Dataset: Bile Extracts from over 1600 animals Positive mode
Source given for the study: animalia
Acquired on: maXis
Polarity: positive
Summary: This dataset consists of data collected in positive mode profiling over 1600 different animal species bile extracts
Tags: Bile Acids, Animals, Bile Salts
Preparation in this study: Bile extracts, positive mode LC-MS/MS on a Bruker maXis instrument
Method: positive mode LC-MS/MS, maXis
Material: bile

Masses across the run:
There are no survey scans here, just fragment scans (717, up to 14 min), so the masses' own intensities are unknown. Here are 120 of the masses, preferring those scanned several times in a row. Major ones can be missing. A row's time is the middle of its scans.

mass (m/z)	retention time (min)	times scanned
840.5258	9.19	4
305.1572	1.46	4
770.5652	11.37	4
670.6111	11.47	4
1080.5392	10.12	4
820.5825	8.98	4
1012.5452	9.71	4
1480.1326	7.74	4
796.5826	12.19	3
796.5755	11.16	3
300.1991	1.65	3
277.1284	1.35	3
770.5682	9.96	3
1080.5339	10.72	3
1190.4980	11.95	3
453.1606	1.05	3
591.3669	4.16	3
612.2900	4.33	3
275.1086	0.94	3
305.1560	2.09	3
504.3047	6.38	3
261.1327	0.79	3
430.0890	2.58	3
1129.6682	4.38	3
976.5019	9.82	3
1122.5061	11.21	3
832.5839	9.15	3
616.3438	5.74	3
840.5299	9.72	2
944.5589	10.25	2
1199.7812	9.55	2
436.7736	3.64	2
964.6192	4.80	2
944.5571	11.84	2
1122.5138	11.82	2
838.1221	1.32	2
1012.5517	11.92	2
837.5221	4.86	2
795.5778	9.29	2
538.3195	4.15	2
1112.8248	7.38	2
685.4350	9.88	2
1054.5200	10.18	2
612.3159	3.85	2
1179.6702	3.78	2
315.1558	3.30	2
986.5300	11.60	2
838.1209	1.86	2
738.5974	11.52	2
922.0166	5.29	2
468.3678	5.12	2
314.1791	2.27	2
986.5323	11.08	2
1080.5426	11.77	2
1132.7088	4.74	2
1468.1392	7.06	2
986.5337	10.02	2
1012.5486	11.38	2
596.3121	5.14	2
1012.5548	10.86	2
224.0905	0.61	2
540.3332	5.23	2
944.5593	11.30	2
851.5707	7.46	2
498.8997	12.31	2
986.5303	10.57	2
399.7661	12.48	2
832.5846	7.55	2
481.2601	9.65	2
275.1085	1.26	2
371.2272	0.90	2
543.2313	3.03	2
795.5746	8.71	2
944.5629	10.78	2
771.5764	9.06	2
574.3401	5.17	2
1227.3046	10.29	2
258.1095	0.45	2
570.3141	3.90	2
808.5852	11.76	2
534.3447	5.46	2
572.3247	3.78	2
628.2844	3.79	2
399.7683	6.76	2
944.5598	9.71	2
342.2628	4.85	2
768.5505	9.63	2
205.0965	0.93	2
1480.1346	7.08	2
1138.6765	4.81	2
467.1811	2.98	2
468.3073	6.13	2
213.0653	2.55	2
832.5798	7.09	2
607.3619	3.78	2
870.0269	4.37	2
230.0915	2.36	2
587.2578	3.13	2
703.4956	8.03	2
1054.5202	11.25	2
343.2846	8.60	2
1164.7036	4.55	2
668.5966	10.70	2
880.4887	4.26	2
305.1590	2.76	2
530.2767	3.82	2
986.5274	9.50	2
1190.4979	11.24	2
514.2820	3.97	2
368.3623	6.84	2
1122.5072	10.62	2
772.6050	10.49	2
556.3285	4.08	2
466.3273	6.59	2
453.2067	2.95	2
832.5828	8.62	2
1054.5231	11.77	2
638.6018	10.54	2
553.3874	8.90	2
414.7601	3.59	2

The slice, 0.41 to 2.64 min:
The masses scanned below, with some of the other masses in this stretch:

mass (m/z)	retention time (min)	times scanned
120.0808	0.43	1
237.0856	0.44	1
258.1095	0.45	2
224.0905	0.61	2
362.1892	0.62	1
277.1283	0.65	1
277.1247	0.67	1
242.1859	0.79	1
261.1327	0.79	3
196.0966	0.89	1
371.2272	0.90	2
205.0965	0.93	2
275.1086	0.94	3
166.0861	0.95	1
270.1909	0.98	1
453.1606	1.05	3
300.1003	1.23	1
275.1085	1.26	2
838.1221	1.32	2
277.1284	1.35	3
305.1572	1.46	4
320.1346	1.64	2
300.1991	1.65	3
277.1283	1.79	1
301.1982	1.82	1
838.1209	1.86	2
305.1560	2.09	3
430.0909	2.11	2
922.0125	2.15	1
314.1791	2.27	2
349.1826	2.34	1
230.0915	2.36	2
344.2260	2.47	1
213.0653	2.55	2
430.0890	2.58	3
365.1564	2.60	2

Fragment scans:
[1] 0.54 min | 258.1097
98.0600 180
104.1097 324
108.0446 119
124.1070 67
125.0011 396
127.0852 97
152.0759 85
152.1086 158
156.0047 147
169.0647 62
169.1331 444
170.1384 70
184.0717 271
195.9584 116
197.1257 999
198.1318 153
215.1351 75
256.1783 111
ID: Tentative composition C8H21NO6P+.

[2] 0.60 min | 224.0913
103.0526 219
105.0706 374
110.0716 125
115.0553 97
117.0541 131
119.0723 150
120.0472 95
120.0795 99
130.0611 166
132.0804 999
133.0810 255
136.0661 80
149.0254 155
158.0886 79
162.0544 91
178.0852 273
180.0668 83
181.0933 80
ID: Likely formula C11H13NO4 ([M+H]+, ion C11H14NO4+). A better scan would help confirm this. Estimated probability 0.83.
Peaks: m/z 178.0852 C10H12NO2+ (loss of CH2O2) | m/z 162.0544 C9H8NO2+ (loss of C2H6O2) | m/z 132.0804 C9H10N+ (loss of C2H4O4) | m/z 120.0795 C8H10N+ (loss of C3H4O4) | m/z 119.0723 C8H9N+• | m/z 117.0541 C5H9O3+ (loss of C6H5NO)

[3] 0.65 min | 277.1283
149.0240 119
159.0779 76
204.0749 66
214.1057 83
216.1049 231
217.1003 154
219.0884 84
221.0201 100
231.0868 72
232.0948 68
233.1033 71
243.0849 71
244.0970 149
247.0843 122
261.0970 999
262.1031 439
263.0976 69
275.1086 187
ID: Likely formula C13H16N4O3 ([M+H]+, ion C13H17N4O3+).

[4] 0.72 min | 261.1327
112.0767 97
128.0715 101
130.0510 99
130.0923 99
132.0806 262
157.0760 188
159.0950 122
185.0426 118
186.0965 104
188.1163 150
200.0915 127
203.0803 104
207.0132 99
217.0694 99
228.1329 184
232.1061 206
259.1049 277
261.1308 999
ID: Small ions: 157.0760 C10H9N2+, 132.0806 C9H10N+. No formula scored well. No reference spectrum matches.

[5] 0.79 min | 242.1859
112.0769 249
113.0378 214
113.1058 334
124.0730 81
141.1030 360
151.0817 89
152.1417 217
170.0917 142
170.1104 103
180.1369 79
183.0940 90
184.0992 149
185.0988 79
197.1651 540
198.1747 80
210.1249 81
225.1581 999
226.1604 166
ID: Likely formula C12H23N3O2 ([M+H]+, ion C12H24N3O2+). Estimated probability 0.74.
Peaks: m/z 225.1581 C12H21N2O2+ (loss of NH3) | m/z 197.1651 C11H21N2O+ (loss of CH3NO) | m/z 180.1369 C11H18NO+ (loss of CH6N2O) | m/z 170.0917 C7H12N3O2+ (loss of C5H12) | m/z 113.0378 C9H5+

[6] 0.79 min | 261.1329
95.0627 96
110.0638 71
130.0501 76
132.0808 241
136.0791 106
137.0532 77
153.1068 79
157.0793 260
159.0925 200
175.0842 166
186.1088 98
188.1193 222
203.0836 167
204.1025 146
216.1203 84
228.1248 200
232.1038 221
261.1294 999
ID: Small ions: 132.0808 C9H10N+. No formula scored well. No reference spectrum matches.

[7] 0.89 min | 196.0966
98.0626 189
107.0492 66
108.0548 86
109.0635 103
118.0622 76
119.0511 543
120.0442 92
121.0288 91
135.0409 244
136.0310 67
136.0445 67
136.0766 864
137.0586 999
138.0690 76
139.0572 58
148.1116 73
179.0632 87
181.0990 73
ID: Tentative composition C10H14NO3+. This spectrum alone may not be enough to confirm it.

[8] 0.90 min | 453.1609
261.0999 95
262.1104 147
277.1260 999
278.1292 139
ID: Likely formula C19H24N4O9 ([M+H]+, ion C19H25N4O9+). Estimated probability 0.88.
Peaks: m/z 262.1104 C17H14N2O+•

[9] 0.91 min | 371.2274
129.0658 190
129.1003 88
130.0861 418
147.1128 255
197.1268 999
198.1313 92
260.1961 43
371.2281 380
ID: Likely formula C17H30N4O5 ([M+H]+, ion C17H31N4O5+).

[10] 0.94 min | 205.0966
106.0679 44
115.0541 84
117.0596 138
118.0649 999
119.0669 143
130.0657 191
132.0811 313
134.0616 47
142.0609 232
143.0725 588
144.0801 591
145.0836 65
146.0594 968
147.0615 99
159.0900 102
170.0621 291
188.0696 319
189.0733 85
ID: Neutral formula C11H12N2O2 ([M+H]+); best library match Tryptophan, SMILES NC(Cc1c[nH]c2ccccc12)C(=O)O.
Peaks: m/z 188.0696 C11H10NO2+ (loss of NH3) | m/z 146.0594 C9H8NO+ (loss of C2H5NO) | m/z 144.0801 C10H10N+ (loss of CH3NO2) | m/z 143.0725 C10H9N+• | m/z 132.0811 C9H10N+ (loss of C2H3NO2) | m/z 118.0649 C8H8N+ (loss of C3H5NO2) | m/z 115.0541 C9H7+ (loss of C2H6N2O2)

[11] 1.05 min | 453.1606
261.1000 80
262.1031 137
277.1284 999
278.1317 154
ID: Likely formula C19H24N4O9 ([M+H]+, ion C19H25N4O9+). Estimated probability 0.91. Likely class: Organooxygen compounds.
Peaks: m/z 277.1284 C13H17N4O3+ (loss of C6H8O6) | m/z 262.1031 C9H16N3O6+ (loss of C10H9NO3)

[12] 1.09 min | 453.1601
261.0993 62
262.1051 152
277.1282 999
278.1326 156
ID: Likely formula C19H24N4O9 ([M+H]+, ion C19H25N4O9+). Estimated probability 0.91. Likely class: Organooxygen compounds.
Peaks: m/z 277.1282 C13H17N4O3+ (loss of C6H8O6)

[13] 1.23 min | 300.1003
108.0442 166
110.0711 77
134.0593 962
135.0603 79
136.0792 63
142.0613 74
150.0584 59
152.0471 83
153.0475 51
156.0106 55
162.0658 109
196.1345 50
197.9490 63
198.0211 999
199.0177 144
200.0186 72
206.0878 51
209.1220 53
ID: Likely formula C12H17N3O4S ([M+H]+, ion C12H18N3O4S+). Estimated probability 0.77.
Peaks: m/z 198.0211 C8H8NO3S+ (loss of C4H10N2O) | m/z 162.0658 C8H8N3O+ (loss of C4H10O3S) | m/z 156.0106 C6H6NO2S+ (loss of C6H12N2O2) | m/z 153.0475 C7H9N2S+ (loss of C5H9NO4) | m/z 150.0584 C5H12NO2S+ (loss of C7H6N2O2) | m/z 142.0613 C5H8N3O2+ (loss of C7H10O2S) | m/z 136.0792 C5H14NOS+ (loss of C7H4N2O3) | m/z 134.0593 C8H8NO+ (loss of C4H10N2O3S) | m/z 110.0711 C5H8N3+ (loss of C7H10O4S) | m/z 108.0442 C6H6NO+ (loss of C6H12N2O3S)

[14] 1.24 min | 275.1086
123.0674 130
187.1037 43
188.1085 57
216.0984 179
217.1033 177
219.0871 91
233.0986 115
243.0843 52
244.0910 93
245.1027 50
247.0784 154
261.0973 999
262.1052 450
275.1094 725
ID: Losses from the precursor: C2H4 to 247.0784, C2H2O to 233.0986. No formula scored well. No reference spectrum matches.

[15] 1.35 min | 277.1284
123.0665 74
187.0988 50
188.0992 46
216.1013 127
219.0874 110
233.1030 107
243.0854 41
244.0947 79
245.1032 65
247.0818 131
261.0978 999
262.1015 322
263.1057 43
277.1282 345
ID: [M+H]+ of 3-Desmethyltrimethoprim (C13H16N4O3); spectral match. COc1cc(Cc2cnc(N)nc2N)cc(O)c1OC The spectrum does not separate it from 4-Desmethyltrimethoprim (COc1cc(Cc2cnc(N)nc2N)cc(OC)c1O).
Peaks: m/z 277.1282 C13H17N4O3+ precursor | m/z 261.0978 C12H13N4O3+ (loss of CH4) | m/z 247.0818 C11H11N4O3+ (loss of C2H6) | m/z 245.1032 C12H13N4O2+ (loss of CH4O) | m/z 233.1030 C11H13N4O2+ (loss of C2H4O) | m/z 219.0874 C10H11N4O2+ (loss of C3H6O) | m/z 123.0665 C5H7N4+ (loss of C8H10O3)

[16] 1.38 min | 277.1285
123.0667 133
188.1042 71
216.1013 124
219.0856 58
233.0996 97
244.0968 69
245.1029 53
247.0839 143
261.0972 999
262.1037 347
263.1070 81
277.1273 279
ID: Tentative composition C13H17N4O3+. This spectrum alone may not be enough to confirm it. Estimated probability 0.75.
Possible structures for C13H16N4O3 [M+H]+ (probability): 4-Desmethyltrimethoprim, COc1cc(Cc2cnc(N)nc2N)cc(OC)c1O, p=0.17 | 3-Desmethyltrimethoprim, COc1cc(Cc2cnc(N)nc2N)cc(O)c1OC, p=0.06 | not listed, p=0.77
Peaks: m/z 277.1273 C13H17N4O3+ precursor | m/z 261.0972 C12H13N4O3+ (loss of CH4) | m/z 245.1029 C12H13N4O2+ (loss of CH4O) | m/z 123.0667 C5H7N4+ (loss of C8H10O3)

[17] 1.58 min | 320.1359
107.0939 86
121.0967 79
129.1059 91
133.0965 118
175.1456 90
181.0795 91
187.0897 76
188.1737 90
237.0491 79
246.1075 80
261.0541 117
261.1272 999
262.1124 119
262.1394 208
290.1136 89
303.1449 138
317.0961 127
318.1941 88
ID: Small ions: 133.0965 C5H13N2O2+, 121.0967 C4H13N2O2+. No formula scored well. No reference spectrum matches.

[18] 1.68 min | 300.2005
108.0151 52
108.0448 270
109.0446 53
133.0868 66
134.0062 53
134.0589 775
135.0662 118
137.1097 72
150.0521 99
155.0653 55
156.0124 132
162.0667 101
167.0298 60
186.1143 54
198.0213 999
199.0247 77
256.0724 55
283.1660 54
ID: No formula scored well. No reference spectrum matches.

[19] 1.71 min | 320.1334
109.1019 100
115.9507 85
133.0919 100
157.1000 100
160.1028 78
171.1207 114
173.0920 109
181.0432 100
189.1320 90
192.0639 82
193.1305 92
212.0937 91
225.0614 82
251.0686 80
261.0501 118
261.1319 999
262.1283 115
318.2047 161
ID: Formula candidates: C13H22NO8+ 0.16. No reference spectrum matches.

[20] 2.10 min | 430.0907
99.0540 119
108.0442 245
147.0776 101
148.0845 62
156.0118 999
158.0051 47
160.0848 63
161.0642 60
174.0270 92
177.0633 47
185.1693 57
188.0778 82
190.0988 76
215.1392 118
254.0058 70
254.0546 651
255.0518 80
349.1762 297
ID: Tentative composition C16H20N3O9S+. Estimated probability 0.83.
Peaks: m/z 255.0518 C8H15O7S+ (loss of C8H5N3O2) | m/z 254.0546 C13H8N3O3+ | m/z 254.0058 C5H8N3O7S+ (loss of C11H12O2) | m/z 156.0118 C6H6NO2S+ | m/z 108.0442 C6H6NO+

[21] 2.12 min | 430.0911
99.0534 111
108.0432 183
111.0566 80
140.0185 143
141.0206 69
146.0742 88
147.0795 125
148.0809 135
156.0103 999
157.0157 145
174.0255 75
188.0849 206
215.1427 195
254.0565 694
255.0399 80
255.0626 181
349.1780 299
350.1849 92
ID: Tentative composition C16H20N3O9S+. A better scan would help confirm this. Estimated probability 0.81.
Peaks: m/z 215.1427 C15H19O+ | m/z 188.0849 C7H14N3OS+ | m/z 156.0103 C6H6NO2S+ | m/z 147.0795 C10H11O+ | m/z 146.0742 C5H12N3S+ | m/z 140.0185 C2H6NO6+ | m/z 108.0432 C6H6NO+

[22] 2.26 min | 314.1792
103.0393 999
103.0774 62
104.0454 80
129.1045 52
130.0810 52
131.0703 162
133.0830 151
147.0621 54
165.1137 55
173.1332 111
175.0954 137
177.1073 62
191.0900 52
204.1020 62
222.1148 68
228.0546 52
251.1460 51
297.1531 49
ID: Tentative composition C12H28NO8+. Estimated probability 0.80.
Peaks: m/z 297.1531 C12H25O8+ (loss of NH3) | m/z 131.0703 C6H11O3+ | m/z 103.0393 C4H7O3+

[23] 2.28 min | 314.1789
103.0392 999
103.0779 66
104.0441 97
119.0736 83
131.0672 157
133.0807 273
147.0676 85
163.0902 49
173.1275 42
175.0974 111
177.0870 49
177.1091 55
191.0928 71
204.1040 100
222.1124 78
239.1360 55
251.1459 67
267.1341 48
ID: Tentative composition C12H28NO8+. A better scan would help confirm this. Estimated probability 0.79.
Peaks: m/z 103.0392 C4H7O3+

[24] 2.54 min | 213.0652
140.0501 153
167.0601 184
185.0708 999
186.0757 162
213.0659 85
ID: Likely formula C12H8N2O2 ([M+H]+, ion C12H9N2O2+). A better scan would help confirm this. Estimated probability 0.80.
Possible structures for C12H8N2O2 [M+H]+ (probability): 9H-beta-carboline-3-carboxylic acid, O=C(O)c1cc2c3ccccc3nc-2c[nH]1, p=0.11 | 9H-pyrido[3,4-b]indole-3-carboxylic acid, O=C(O)c1cc2c(cn1)[nH]c1ccccc12, p=0.04 | not listed, p=0.85
Peaks: m/z 213.0659 C12H9N2O2+ precursor | m/z 185.0708 C11H9N2O+ (loss of CO) | m/z 167.0601 C11H7N2+ (loss of CH2O2)

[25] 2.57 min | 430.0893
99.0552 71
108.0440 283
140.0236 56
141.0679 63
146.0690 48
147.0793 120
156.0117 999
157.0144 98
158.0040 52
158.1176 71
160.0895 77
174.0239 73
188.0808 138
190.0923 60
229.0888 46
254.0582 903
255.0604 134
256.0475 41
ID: Tentatively Cc1cc(N(C2OC(C(=O)O)C(O)C(O)C2O)S(=O)(=O)c2ccc(N)cc2)no1 (C16H19N3O9S, [M+H]+). Estimated probability 0.69.
Possible structures for C16H19N3O9S [M+H]+ (probability): Cc1cc(N(C2OC(C(=O)O)C(O)C(O)C2O)S(=O)(=O)c2ccc(N)cc2)no1, p=0.69 | Cc1cc(N(C(=O)C2OC(O)C(O)C(O)C2O)S(=O)(=O)c2ccc(N)cc2)no1, p=0.04 | not listed, p=0.27
Peaks: m/z 256.0475 C7H14NO7S+ (loss of C9H6N2O2) | m/z 254.0582 C10H12N3O3S+ (loss of C6H8O6) | m/z 229.0888 C11H17O3S+ | m/z 188.0808 C10H10N3O+ | m/z 174.0239 C2H8NO8+ | m/z 160.0895 C6H14N3S+ | m/z 158.1176 C8H16NO2+ | m/z 156.0117 C6H6NO2S+ | m/z 147.0793 C10H11O+ | m/z 108.0440 C6H6NO+ | m/z 99.0552 C4H7N2O+

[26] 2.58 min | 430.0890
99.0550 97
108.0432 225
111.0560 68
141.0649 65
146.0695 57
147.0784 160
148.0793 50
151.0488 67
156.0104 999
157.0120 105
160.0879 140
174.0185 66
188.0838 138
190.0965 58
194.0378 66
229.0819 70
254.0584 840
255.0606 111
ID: [M+H]+ of C16H19N3O9S, probably Cc1cc(N(C2OC(C(=O)O)C(O)C(O)C2O)S(=O)(=O)c2ccc(N)cc2)no1. Estimated probability 0.70.
Possible structures for C16H19N3O9S [M+H]+ (probability): Cc1cc(N(C2OC(C(=O)O)C(O)C(O)C2O)S(=O)(=O)c2ccc(N)cc2)no1, p=0.70 | Cc1cc(N(C(=O)C2OC(O)C(O)C(O)C2O)S(=O)(=O)c2ccc(N)cc2)no1, p=0.04 | not listed, p=0.26
Peaks: m/z 254.0584 C10H12N3O3S+ (loss of C6H8O6) | m/z 229.0819 C9H13N2O5+ | m/z 194.0378 C8H8N3OS+ | m/z 190.0965 C10H12N3O+ | m/z 188.0838 C7H14N3OS+ | m/z 160.0879 C11H12O+• | m/z 156.0104 C6H6NO2S+ | m/z 151.0488 C7H7N2O2+ | m/z 147.0784 C8H9N3+• | m/z 141.0649 C6H9N2O2+ | m/z 108.0432 C6H6NO+ | m/z 99.0550 C4H7N2O+

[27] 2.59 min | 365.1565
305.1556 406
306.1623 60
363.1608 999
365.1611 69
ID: Tentative composition C17H26NaO7+. This ion alone may not settle the call. Much of the strong signal is not assigned to this ion.

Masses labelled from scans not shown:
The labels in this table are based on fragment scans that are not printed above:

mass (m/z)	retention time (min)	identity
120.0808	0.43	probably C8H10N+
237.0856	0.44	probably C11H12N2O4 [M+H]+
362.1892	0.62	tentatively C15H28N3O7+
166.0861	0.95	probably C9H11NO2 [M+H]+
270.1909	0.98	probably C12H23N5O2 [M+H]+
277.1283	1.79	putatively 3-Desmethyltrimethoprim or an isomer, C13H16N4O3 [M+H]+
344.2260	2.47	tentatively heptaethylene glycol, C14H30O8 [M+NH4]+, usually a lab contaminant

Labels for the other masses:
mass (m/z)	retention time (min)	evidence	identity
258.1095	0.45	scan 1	tentatively C8H21NO6P+
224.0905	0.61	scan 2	probably C11H13NO4 [M+H]+
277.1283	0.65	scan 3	probably C13H16N4O3 [M+H]+
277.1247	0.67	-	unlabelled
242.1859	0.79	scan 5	probably C12H23N3O2 [M+H]+
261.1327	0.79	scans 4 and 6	unlabelled
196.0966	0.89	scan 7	tentatively C10H14NO3+
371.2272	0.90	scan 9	probably C17H30N4O5 [M+H]+
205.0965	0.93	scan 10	putatively Tryptophan, C11H12N2O2 [M+H]+
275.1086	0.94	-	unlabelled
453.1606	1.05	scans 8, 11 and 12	probably C19H24N4O9 [M+H]+
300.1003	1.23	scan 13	probably C12H17N3O4S [M+H]+
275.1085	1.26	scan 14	unlabelled
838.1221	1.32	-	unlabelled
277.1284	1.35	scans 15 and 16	putatively 3-Desmethyltrimethoprim or an isomer, C13H16N4O3 [M+H]+
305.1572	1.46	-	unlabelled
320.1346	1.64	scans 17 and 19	unlabelled
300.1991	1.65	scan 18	unlabelled
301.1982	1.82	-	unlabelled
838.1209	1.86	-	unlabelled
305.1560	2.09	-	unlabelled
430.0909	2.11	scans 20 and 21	tentatively C16H20N3O9S+
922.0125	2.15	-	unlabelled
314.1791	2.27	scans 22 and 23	tentatively C12H28NO8+
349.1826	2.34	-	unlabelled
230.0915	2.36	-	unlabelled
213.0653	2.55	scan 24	probably C12H8N2O2 [M+H]+
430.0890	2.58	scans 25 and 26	likely Cc1cc(N(C2OC(C(=O)O)C(O)C(O)C2O)S(=O)(=O)c2ccc(N)cc2)no1, C16H19N3O9S [M+H]+
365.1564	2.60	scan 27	tentatively C17H26NaO7+ (the spectrum may be mixed), in a PEG-type series, so probably a contaminant